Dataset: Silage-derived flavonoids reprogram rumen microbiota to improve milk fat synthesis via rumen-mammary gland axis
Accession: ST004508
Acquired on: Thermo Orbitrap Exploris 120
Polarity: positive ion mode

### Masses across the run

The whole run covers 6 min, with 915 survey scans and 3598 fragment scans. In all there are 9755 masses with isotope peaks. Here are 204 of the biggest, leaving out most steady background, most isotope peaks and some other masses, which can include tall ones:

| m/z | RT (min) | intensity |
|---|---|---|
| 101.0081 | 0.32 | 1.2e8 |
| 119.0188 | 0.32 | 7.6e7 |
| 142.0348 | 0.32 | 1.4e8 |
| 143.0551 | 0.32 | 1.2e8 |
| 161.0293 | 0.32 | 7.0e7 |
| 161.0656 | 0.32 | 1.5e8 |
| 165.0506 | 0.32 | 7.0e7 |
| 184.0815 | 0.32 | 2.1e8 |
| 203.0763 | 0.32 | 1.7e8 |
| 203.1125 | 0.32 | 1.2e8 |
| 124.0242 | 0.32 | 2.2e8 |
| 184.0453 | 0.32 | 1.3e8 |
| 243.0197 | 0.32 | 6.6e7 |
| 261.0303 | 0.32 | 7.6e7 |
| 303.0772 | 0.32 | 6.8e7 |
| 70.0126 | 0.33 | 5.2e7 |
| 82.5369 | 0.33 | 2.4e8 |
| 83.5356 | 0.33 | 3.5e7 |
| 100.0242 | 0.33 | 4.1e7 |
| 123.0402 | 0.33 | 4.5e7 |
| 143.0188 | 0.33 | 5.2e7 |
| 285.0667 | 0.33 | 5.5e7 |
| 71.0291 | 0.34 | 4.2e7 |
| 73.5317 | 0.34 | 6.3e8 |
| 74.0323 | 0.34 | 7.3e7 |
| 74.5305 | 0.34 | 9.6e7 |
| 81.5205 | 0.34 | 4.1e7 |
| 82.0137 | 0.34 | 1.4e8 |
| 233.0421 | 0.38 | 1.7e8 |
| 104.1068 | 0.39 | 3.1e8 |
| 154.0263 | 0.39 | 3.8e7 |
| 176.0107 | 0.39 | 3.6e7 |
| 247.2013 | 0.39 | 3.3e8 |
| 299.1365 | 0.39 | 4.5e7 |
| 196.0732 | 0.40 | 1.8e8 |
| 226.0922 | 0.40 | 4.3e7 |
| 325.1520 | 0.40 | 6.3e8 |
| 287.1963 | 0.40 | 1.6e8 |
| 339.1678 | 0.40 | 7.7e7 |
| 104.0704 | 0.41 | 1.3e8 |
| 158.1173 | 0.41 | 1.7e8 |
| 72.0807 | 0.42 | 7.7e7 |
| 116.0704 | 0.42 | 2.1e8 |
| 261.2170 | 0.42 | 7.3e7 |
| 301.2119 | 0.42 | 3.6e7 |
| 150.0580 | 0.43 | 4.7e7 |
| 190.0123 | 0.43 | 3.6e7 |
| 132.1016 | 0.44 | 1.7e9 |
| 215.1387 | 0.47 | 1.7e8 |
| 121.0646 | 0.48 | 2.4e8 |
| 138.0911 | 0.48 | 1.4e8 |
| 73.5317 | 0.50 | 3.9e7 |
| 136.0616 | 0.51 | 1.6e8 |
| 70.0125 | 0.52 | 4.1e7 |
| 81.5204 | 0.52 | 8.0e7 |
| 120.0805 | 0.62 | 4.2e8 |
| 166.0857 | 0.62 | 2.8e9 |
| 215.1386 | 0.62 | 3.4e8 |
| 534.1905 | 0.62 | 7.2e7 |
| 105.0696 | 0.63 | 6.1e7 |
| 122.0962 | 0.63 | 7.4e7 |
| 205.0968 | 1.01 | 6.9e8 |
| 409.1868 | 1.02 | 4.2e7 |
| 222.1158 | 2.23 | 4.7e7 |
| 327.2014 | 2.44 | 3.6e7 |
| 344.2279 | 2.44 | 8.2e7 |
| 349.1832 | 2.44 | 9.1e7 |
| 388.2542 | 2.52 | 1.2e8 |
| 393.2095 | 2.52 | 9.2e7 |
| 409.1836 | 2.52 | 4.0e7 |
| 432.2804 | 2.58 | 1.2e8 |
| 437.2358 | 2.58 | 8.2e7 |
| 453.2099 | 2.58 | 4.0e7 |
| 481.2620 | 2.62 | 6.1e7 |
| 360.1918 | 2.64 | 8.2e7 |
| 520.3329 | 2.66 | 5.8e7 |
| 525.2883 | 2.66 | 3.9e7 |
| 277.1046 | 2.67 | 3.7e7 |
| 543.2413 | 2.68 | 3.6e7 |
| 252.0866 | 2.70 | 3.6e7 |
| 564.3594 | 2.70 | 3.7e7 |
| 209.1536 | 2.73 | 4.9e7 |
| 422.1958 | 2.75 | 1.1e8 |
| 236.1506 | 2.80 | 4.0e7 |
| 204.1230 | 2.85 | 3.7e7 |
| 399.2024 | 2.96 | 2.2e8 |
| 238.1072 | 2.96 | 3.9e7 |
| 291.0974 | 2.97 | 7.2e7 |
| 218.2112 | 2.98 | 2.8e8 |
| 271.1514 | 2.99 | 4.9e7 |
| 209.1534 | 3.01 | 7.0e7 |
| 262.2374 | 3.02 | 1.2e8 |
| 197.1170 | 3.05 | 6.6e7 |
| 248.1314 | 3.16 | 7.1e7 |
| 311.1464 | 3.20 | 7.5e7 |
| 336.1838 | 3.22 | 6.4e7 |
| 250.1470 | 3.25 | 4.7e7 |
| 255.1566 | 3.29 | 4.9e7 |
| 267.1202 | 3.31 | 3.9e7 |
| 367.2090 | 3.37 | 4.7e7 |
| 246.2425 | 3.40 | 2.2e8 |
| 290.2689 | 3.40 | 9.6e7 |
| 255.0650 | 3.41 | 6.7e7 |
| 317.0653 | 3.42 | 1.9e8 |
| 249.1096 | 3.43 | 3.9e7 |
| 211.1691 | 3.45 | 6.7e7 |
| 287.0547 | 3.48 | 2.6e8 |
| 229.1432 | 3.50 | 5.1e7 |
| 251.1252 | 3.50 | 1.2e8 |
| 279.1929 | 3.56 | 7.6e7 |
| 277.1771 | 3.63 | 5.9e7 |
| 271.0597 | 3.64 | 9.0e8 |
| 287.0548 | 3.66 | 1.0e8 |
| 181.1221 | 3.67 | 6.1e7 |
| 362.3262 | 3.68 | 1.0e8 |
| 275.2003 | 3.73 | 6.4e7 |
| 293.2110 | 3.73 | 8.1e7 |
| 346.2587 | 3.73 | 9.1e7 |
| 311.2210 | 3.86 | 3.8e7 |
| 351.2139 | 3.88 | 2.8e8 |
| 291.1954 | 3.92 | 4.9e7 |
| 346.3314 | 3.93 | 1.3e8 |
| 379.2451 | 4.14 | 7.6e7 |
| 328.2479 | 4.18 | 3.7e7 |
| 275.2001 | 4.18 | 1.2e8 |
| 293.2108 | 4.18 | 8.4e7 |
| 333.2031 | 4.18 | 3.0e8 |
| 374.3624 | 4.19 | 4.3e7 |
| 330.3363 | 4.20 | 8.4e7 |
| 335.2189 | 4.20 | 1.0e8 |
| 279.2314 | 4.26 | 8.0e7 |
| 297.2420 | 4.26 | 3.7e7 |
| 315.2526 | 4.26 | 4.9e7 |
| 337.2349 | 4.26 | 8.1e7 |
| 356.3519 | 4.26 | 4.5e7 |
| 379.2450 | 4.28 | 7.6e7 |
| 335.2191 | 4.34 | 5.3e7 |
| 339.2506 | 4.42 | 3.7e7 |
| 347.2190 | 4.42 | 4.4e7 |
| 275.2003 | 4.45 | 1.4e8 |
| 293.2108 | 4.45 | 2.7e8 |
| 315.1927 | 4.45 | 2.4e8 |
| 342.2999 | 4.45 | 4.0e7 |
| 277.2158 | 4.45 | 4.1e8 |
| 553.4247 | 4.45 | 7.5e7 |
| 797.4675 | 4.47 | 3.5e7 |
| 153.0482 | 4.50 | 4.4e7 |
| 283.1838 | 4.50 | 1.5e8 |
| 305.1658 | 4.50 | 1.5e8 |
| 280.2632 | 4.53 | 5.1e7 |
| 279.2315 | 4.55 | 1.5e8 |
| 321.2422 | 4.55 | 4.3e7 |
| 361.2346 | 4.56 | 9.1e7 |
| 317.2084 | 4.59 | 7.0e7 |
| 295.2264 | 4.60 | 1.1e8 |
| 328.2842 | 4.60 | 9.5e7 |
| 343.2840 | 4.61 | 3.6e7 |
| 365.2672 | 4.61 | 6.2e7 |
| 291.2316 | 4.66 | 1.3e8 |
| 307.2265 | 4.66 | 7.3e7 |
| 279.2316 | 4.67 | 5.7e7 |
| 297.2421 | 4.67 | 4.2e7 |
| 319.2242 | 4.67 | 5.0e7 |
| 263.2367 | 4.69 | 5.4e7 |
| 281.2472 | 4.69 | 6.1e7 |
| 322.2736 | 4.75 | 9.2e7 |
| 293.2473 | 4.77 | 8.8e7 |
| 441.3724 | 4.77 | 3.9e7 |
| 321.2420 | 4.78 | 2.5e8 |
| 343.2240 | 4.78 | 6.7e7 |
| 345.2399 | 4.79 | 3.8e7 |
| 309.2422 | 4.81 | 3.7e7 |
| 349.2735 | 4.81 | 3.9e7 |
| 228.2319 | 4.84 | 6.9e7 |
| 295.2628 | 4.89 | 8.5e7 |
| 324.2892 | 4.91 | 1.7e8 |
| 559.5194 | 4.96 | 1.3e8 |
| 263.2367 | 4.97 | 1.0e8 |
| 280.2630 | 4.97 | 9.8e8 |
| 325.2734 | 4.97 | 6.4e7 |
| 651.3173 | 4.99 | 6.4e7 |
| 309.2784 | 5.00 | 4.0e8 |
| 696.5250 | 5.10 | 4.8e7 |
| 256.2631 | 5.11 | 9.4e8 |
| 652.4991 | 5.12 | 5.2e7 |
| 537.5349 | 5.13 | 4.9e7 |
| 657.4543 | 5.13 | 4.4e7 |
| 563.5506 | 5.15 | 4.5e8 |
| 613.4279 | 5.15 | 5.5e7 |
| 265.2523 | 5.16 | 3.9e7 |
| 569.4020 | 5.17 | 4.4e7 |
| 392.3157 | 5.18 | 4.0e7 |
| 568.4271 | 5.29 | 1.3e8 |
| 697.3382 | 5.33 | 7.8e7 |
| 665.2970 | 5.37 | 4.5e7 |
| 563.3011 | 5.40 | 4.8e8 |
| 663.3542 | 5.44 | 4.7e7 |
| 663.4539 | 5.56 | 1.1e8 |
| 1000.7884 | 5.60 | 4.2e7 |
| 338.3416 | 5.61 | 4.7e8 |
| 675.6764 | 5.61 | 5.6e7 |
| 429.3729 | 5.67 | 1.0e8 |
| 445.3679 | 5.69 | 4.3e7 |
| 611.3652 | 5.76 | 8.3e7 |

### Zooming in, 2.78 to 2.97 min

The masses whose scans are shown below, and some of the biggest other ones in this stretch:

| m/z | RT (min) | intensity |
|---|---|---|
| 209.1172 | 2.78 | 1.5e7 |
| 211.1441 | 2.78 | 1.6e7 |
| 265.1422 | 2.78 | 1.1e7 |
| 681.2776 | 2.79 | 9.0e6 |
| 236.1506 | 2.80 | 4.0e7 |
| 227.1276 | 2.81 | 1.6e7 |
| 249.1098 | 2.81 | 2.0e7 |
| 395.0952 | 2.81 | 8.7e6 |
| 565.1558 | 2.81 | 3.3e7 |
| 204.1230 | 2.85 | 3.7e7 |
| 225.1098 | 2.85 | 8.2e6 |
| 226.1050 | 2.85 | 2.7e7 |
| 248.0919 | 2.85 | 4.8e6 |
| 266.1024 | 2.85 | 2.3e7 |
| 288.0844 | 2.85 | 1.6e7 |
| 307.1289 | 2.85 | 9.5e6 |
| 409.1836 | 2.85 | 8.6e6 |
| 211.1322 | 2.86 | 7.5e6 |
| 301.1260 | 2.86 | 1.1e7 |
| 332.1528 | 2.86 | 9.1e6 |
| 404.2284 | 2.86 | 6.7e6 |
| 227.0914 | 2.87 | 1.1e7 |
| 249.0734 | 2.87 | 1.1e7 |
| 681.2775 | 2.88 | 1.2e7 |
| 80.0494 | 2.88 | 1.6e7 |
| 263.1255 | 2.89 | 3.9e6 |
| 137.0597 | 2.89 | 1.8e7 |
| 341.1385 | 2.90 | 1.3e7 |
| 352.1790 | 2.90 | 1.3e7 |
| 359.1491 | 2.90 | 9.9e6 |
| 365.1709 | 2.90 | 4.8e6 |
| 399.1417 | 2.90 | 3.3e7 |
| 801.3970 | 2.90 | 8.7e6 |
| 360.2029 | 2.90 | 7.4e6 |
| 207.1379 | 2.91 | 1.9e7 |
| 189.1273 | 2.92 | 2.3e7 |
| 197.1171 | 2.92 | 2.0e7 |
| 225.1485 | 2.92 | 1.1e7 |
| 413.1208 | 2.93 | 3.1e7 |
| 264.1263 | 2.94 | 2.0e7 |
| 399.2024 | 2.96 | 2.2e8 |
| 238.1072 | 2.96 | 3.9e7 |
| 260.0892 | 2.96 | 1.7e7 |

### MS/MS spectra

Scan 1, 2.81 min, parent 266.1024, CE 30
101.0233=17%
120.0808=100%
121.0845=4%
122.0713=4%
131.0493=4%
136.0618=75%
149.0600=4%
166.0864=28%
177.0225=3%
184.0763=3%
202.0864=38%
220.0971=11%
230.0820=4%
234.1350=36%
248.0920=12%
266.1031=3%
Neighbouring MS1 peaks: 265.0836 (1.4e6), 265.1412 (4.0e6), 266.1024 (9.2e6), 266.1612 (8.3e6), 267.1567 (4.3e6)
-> Tentatively N-succinyl-phenylalanine, O=C(O)CCC(=O)NC(Cc1ccccc1)C(=O)O (C13H15NO5, [M+H]+). The spectrum may be mixed.
Chance of each structure for C13H15NO5 [M+H]+:
- N-succinyl-phenylalanine, O=C(O)CCC(=O)NC(Cc1ccccc1)C(=O)O (0.61)
- other (0.39)
Peak assignments:
- 101.0233: C4H5O3+
- 120.0808: C8H10N+
- 131.0493: C9H7O+
- 166.0864: C9H12NO2+
- 202.0864: C12H12NO2+
- 220.0971: C12H14NO3+
- 230.0820: C13H12NO3+
- 248.0920: C13H14NO4+
- 266.1031: C13H16NO5+ precursor

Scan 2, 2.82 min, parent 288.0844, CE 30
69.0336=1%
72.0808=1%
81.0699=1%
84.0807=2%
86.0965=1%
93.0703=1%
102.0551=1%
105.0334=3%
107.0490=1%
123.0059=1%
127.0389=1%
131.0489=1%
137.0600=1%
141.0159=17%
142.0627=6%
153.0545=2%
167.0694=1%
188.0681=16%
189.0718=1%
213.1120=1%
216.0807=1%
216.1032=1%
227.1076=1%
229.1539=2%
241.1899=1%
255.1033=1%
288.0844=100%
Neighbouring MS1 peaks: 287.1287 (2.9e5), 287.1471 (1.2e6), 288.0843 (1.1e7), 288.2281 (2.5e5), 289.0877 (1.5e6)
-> Elutes with scan 1, and the two masses fit one molecule, C13H15NO5, as [M+H]+ there and [M+Na]+ here. Tentatively N-succinyl-phenylalanine, O=C(O)CCC(=O)NC(Cc1ccccc1)C(=O)O (C13H15NO5, [M+Na]+). Another ion of the same compound would help confirm this.
Peak assignments:
- 69.0336: C4H5O+
- 72.0808: C4H10N+
- 84.0807: C5H10N+
- 86.0965: C5H12N+
- 102.0551: C4H8NO2+
- 105.0334: C7H5O+
- 127.0389: C6H7O3+
- 137.0600: C8H9O2+
- 141.0159: C4H6NaO4+
- 142.0627: C8H9NNa+
- 153.0545: C8H9O3+
- 188.0681: C9H11NNaO2+
- 288.0844: C13H15NNaO5+ precursor

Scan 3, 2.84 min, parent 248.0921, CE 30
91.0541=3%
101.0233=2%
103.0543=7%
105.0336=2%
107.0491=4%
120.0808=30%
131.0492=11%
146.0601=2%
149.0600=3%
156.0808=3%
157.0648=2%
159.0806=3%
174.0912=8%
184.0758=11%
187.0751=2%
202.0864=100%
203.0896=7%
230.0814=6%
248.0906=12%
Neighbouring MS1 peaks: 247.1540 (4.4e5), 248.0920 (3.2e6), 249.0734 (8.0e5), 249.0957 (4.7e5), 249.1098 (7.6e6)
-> Appears at about the same time as scan 1, and together they fit one molecule, C13H15NO5, as [M+H]+ there and [M+H-H2O]+ here. Tentatively N-succinyl-phenylalanine, O=C(O)CCC(=O)NC(Cc1ccccc1)C(=O)O (C13H15NO5, [M+H-H2O]+).
Chance of each structure:
- N-succinyl-phenylalanine, O=C(O)CCC(=O)NC(Cc1ccccc1)C(=O)O as [M+H-H2O]+ (0.53)
- 2-(2,5-dioxopyrrolidin-1-yl)-3-phenylpropanoic acid, O=C(O)C(Cc1ccccc1)N1C(=O)CCC1=O as [M+H]+ (0.10)
- other (0.37)
Peak assignments:
- 103.0543: C8H7+
- 107.0491: C7H7O+
- 120.0808: C8H10N+
- 131.0492: C9H7O+
- 174.0912: C11H12NO+
- 184.0758: C12H10NO+
- 202.0864: C12H12NO2+
- 230.0814: C13H12NO3+
- 248.0906: C13H14NO4+ precursor

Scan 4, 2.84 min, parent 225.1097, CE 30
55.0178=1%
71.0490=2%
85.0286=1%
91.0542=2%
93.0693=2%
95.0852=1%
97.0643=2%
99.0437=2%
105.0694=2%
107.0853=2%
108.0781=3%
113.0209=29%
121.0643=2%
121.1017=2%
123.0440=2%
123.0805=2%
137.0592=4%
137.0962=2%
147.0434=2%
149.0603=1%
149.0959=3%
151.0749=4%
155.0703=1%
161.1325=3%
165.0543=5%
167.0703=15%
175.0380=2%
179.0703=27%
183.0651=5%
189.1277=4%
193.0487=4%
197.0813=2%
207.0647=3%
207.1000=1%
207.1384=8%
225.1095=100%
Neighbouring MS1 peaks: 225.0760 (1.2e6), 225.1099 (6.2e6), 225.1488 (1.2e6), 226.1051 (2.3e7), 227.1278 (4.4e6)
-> Ion formula probably C10H18NaO4+. This spectrum alone may not be enough to confirm it.

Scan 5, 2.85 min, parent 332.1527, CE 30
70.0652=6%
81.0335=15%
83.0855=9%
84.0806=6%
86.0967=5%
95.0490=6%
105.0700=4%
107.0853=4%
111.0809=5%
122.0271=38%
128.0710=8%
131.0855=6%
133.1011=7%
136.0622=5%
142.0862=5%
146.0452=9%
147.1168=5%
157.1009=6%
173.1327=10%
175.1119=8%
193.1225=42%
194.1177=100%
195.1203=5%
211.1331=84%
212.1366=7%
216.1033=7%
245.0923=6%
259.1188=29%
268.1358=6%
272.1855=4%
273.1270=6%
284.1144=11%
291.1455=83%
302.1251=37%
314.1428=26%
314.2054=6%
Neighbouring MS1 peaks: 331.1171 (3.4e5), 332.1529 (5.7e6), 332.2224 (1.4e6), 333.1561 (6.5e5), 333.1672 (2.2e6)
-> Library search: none. No formula scored well. Precursor loses H2O to 314.1428. Small ions: 173.1327 C13H17+, 157.1009 C12H13+, 147.1168 C11H15+, 133.1011 C10H13+, 131.0855 C10H11+, 128.0710 C6H10NO2+, 95.0490 C6H7O+, 84.0806 C5H10N+, 83.0855 C6H11+, 81.0335 C5H5O+, 70.0652 C4H8N+.

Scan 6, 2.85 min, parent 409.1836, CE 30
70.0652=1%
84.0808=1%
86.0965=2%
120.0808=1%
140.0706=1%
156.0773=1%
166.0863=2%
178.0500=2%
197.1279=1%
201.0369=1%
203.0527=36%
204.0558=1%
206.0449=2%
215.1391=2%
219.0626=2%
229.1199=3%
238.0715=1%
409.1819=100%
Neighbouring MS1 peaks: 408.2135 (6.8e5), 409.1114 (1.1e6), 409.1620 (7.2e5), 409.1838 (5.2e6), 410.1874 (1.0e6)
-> Ion C19H30NaO8+, likely [M+Na]+ of C19H30O8; structure open.
Peak assignments:
- 203.0527: C6H12NaO6+
- 219.0626: C10H12NaO4+
- 229.1199: C13H18NaO2+
- 409.1819: C19H30NaO8+ precursor

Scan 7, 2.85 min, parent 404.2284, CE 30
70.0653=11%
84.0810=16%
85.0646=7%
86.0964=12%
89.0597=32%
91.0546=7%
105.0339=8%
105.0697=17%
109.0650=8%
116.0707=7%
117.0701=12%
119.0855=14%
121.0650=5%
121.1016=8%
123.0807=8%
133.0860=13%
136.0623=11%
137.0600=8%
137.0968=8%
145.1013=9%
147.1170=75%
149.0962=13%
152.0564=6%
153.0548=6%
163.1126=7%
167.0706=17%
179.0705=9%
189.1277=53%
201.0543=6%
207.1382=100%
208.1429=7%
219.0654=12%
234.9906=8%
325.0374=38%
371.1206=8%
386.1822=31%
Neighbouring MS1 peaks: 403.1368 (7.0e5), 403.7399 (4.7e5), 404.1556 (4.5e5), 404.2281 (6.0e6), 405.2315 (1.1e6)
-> Comes out with scan 6, and the two masses fit one molecule, C19H30O8, as [M+Na]+ there and [M+NH4]+ here. Going by this scan only: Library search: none. Candidate ion formulas, none certain: C19H34NO8+ 0.45. Small ions: 167.0706 C9H11O3+, 153.0548 C8H9O3+, 149.0962 C10H13O+, 147.1170 C11H15+, 145.1013 C11H13+, 137.0968 C9H13O+, 137.0600 C8H9O2+, 133.0860 C6H13O3+, 123.0807 C8H11O+, 121.1016 C9H13+, 121.0650 C8H9O+, 119.0855 C9H11+, 117.0701 C9H9+, 116.0707 C5H10NO2+, 109.0650 C7H9O+, 105.0697 C8H9+, 91.0546 C7H7+, 89.0597 C4H9O2+, 86.0964 C5H12N+, 85.0646 C5H9O+, 84.0810 C5H10N+, 70.0653 C4H8N+.

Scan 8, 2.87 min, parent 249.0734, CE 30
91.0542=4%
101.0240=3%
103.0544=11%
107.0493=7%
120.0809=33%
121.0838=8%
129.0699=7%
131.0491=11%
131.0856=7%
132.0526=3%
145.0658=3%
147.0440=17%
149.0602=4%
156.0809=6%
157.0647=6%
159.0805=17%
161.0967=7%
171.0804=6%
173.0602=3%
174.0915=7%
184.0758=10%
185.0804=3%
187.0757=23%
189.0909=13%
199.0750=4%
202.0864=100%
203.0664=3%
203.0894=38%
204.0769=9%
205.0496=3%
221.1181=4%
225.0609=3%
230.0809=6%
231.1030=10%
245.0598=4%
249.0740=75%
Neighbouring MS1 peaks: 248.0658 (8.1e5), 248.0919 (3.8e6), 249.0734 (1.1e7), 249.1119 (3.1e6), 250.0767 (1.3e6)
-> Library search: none. No formula scored well. Small ions: 156.0809 C11H10N+, 107.0493 C7H7O+, 103.0544 C8H7+.

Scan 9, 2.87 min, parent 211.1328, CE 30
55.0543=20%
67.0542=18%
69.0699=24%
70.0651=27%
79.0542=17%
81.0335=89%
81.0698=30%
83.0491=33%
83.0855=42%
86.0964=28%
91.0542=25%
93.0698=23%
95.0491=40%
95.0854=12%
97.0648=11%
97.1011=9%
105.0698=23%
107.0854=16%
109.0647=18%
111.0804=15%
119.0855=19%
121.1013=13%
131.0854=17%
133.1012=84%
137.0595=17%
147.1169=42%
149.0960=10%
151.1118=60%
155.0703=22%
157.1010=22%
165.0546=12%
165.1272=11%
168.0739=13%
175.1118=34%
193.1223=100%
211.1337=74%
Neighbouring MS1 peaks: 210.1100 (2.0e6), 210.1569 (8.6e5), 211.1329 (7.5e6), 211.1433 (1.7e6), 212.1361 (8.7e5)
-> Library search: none. No formula scored well. Precursor loses H2O to 193.1223, 2 H2O to 175.1118, C2H4O2 to 151.1118, CH2O2 + H2O to 147.1169. Small ions: 165.1272 C11H17O+, 155.0703 C8H11O3+, 151.1118 C10H15O+, 149.0960 C10H13O+, 147.1169 C11H15+, 133.1012 C10H13+, 121.1013 C9H13+, 119.0855 C9H11+, 111.0804 C7H11O+, 109.0647 C7H9O+, 107.0854 C8H11+, 105.0698 C8H9+, 97.1011 C7H13+, 97.0648 C6H9O+, 95.0854 C7H11+, 95.0491 C6H7O+, 93.0698 C7H9+, 91.0542 C7H7+, 86.0964 C5H12N+, 83.0855 C6H11+, 83.0491 C5H7O+, 81.0698 C6H9+, 81.0335 C5H5O+, 79.0542 C6H7+, 69.0699 C5H9+, 67.0542 C5H7+, 55.0543 C4H7+.

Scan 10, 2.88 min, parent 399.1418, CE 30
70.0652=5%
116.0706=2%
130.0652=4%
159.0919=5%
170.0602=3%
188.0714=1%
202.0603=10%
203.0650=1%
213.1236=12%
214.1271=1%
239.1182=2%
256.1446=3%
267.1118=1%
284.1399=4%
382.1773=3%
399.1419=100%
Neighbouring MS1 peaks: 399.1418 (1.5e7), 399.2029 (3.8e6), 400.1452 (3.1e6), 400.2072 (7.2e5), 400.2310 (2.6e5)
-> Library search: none. Candidate ion formulas, none certain: C18H19N6O5+ 0.09. Small ions: 159.0919 C10H11N2+, 130.0652 C9H8N+, 116.0706 C5H10NO2+, 70.0652 C4H8N+.

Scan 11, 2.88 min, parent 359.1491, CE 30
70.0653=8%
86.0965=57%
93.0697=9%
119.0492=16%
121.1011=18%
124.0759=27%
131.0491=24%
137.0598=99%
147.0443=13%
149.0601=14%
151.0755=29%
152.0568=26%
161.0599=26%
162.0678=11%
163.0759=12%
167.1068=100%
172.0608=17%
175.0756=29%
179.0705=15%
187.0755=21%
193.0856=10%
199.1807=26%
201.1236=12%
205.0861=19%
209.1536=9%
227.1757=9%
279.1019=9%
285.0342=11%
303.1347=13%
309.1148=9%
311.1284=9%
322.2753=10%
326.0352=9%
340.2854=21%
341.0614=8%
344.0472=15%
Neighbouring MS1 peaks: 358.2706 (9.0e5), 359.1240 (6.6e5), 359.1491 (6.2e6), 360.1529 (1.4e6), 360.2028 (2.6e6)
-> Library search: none. No formula scored well. Small ions: 124.0759 C7H10NO+, 121.1011 C9H13+, 93.0697 C7H9+, 86.0965 C5H12N+, 70.0653 C4H8N+.

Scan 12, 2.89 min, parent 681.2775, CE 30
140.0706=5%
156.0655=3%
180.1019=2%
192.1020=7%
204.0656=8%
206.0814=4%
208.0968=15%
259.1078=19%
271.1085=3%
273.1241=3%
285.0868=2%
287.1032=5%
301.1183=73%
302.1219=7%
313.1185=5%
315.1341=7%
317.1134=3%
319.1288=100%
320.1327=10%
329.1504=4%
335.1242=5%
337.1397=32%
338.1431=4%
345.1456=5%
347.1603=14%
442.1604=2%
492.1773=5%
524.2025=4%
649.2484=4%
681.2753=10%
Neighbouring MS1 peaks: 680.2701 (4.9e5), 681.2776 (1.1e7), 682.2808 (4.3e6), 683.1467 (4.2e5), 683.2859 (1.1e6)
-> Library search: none. Candidate ion formulas, none certain: C39H41N2O9+ 0.15; C34H41N4O11+ 0.09. Small ions: 140.0706 C7H10NO2+.

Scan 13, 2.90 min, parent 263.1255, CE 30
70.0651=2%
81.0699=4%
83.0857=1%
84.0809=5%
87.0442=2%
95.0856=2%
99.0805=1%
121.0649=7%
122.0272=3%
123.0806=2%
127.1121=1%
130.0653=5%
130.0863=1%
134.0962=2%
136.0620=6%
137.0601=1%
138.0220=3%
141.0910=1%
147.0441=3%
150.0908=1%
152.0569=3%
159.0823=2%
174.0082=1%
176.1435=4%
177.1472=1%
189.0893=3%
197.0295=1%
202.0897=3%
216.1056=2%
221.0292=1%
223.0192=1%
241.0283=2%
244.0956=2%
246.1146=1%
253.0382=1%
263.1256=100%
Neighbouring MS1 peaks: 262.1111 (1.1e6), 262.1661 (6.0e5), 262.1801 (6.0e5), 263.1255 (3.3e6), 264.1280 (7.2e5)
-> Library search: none. No formula scored well. Small ions: 141.0910 C8H13O2+, 137.0601 C8H9O2+, 136.0620 C5H6N5+, 134.0962 C9H12N+, 130.0863 C6H12NO2+, 130.0653 C9H8N+, 127.1121 C8H15O+, 123.0806 C8H11O+, 121.0649 C8H9O+, 99.0805 C6H11O+, 95.0856 C7H11+, 87.0442 C4H7O2+, 84.0809 C5H10N+, 83.0857 C6H11+, 81.0699 C6H9+, 70.0651 C4H8N+.

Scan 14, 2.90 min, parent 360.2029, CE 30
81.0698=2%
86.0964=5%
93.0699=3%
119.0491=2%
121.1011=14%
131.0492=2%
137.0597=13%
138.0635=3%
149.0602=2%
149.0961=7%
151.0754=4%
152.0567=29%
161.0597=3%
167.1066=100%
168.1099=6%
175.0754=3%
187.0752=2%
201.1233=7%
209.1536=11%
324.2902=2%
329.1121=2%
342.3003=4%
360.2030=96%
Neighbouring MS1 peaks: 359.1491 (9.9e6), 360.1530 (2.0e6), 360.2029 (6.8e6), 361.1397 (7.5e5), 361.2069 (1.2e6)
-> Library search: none. No formula scored well. Small ions: 149.0961 C10H13O+, 121.1011 C9H13+.

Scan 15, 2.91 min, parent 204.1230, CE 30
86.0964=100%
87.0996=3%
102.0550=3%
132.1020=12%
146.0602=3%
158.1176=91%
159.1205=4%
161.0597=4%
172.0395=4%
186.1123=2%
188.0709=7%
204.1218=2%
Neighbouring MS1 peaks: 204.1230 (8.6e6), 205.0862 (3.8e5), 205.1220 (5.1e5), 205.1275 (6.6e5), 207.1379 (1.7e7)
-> Ion formula C9H18NO4+; adduct and structure open. Likely class: Carboxylic acids and derivatives.
Peak assignments:
- 86.0964: C5H12N+
- 132.1020: C6H14NO2+
- 158.1176: C8H16NO2+
- 204.1218: C9H18NO4+ precursor

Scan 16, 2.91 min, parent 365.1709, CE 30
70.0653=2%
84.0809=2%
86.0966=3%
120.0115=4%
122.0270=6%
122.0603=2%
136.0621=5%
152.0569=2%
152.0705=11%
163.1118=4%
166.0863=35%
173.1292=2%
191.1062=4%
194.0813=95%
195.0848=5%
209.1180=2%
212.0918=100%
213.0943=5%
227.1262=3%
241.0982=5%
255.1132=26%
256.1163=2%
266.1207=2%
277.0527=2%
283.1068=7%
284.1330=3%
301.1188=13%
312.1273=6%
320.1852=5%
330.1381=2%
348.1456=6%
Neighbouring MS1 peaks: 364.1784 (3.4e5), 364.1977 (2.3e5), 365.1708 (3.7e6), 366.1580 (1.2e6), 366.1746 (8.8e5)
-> Ion formula probably C18H25N2O6+.
Peak assignments:
- 152.0705: C8H10NO2+
- 166.0863: C9H12NO2+
- 194.0813: C10H12NO3+
- 212.0918: C10H14NO4+
- 255.1132: C15H15N2O2+
- 283.1068: C16H15N2O3+
- 301.1188: C16H17N2O4+
- 348.1456: C18H22NO6+

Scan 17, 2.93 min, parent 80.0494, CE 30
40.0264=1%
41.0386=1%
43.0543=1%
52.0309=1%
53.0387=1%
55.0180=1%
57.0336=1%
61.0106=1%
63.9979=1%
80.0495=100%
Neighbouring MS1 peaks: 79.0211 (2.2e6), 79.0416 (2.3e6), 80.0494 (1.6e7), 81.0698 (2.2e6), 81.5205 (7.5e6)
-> Ion formula probably C5H6N+.

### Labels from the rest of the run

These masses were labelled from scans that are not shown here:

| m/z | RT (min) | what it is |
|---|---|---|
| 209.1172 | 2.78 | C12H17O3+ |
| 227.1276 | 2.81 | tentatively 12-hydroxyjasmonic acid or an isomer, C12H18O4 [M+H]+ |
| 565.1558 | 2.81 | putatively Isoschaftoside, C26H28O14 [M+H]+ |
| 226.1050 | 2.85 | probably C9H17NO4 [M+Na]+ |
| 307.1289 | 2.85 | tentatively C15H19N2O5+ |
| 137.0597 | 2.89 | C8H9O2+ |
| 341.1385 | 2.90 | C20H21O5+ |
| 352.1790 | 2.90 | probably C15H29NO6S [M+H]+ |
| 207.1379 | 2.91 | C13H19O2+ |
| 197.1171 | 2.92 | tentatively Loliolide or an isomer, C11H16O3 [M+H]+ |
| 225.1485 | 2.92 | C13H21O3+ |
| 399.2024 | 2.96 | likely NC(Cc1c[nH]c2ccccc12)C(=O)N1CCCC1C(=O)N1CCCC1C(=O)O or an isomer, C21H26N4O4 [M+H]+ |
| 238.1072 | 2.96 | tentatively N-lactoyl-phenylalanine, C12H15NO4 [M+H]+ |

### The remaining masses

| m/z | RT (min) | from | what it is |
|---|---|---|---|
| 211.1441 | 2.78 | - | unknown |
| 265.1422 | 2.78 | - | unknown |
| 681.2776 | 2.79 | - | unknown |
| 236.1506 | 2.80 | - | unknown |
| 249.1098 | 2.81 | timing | probably [M+Na]+ of the molecule that gives 227.1276 (tentatively 12-hydroxyjasmonic acid or an isomer) |
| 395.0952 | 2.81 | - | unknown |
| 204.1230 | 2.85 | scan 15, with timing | probably [M+H]+ of the molecule that gives 226.1050 (C9H17NO4) |
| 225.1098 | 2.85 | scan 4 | tentatively C10H18NaO4+ |
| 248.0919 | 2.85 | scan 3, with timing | probably [M+H-H2O]+ of the molecule that gives 266.1024 (tentatively N-succinyl-phenylalanine) |
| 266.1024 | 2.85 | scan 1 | tentatively N-succinyl-phenylalanine, C13H15NO5 [M+H]+ (the spectrum may be mixed) |
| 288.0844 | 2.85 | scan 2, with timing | probably [M+Na]+ of the molecule that gives 266.1024 (tentatively N-succinyl-phenylalanine) |
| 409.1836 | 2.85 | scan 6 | probably C19H30O8 [M+Na]+ |
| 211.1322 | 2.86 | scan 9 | unknown |
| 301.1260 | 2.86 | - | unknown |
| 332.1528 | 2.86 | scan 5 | unknown |
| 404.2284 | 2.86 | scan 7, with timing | probably [M+NH4]+ of the molecule that gives 409.1836 (C19H30O8) |
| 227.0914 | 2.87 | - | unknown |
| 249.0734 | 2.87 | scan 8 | unknown |
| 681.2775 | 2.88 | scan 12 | unknown |
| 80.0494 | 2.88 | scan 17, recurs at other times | tentatively C5H6N+ (perhaps background, or a peak's tail) |
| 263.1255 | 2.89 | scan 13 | unknown |
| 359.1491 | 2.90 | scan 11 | unknown |
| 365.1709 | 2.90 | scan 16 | tentatively C18H25N2O6+ |
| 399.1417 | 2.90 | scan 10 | unknown |
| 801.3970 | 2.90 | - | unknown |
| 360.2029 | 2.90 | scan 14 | unknown |
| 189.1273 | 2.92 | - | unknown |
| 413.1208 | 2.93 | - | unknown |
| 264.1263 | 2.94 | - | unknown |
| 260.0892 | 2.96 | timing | probably [M+Na]+ of the molecule that gives 238.1072 (tentatively N-lactoyl-phenylalanine) |

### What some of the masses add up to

- At 2.81 min, 2 masses probably come from one molecule, tentatively 12-hydroxyjasmonic acid or an isomer (C12H18O4): 227.1276 [M+H]+ and 249.1098 [M+Na]+.
- At 2.85 min, 3 masses probably come from one molecule, tentatively N-succinyl-phenylalanine (C13H15NO5): 266.1024 [M+H]+, 288.0844 [M+Na]+ and 248.0919 [M+H-H2O]+.
- At 2.85 min, 2 masses probably come from one molecule, C19H30O8: 409.1836 [M+Na]+ and 404.2284 [M+NH4]+.
- At 2.85 min, 2 masses probably come from one molecule, C9H17NO4: 226.1050 [M+Na]+ and 204.1230 [M+H]+.
- At 2.96 min, 2 masses probably come from one molecule, tentatively N-lactoyl-phenylalanine (C12H15NO4): 238.1072 [M+H]+ and 260.0892 [M+Na]+.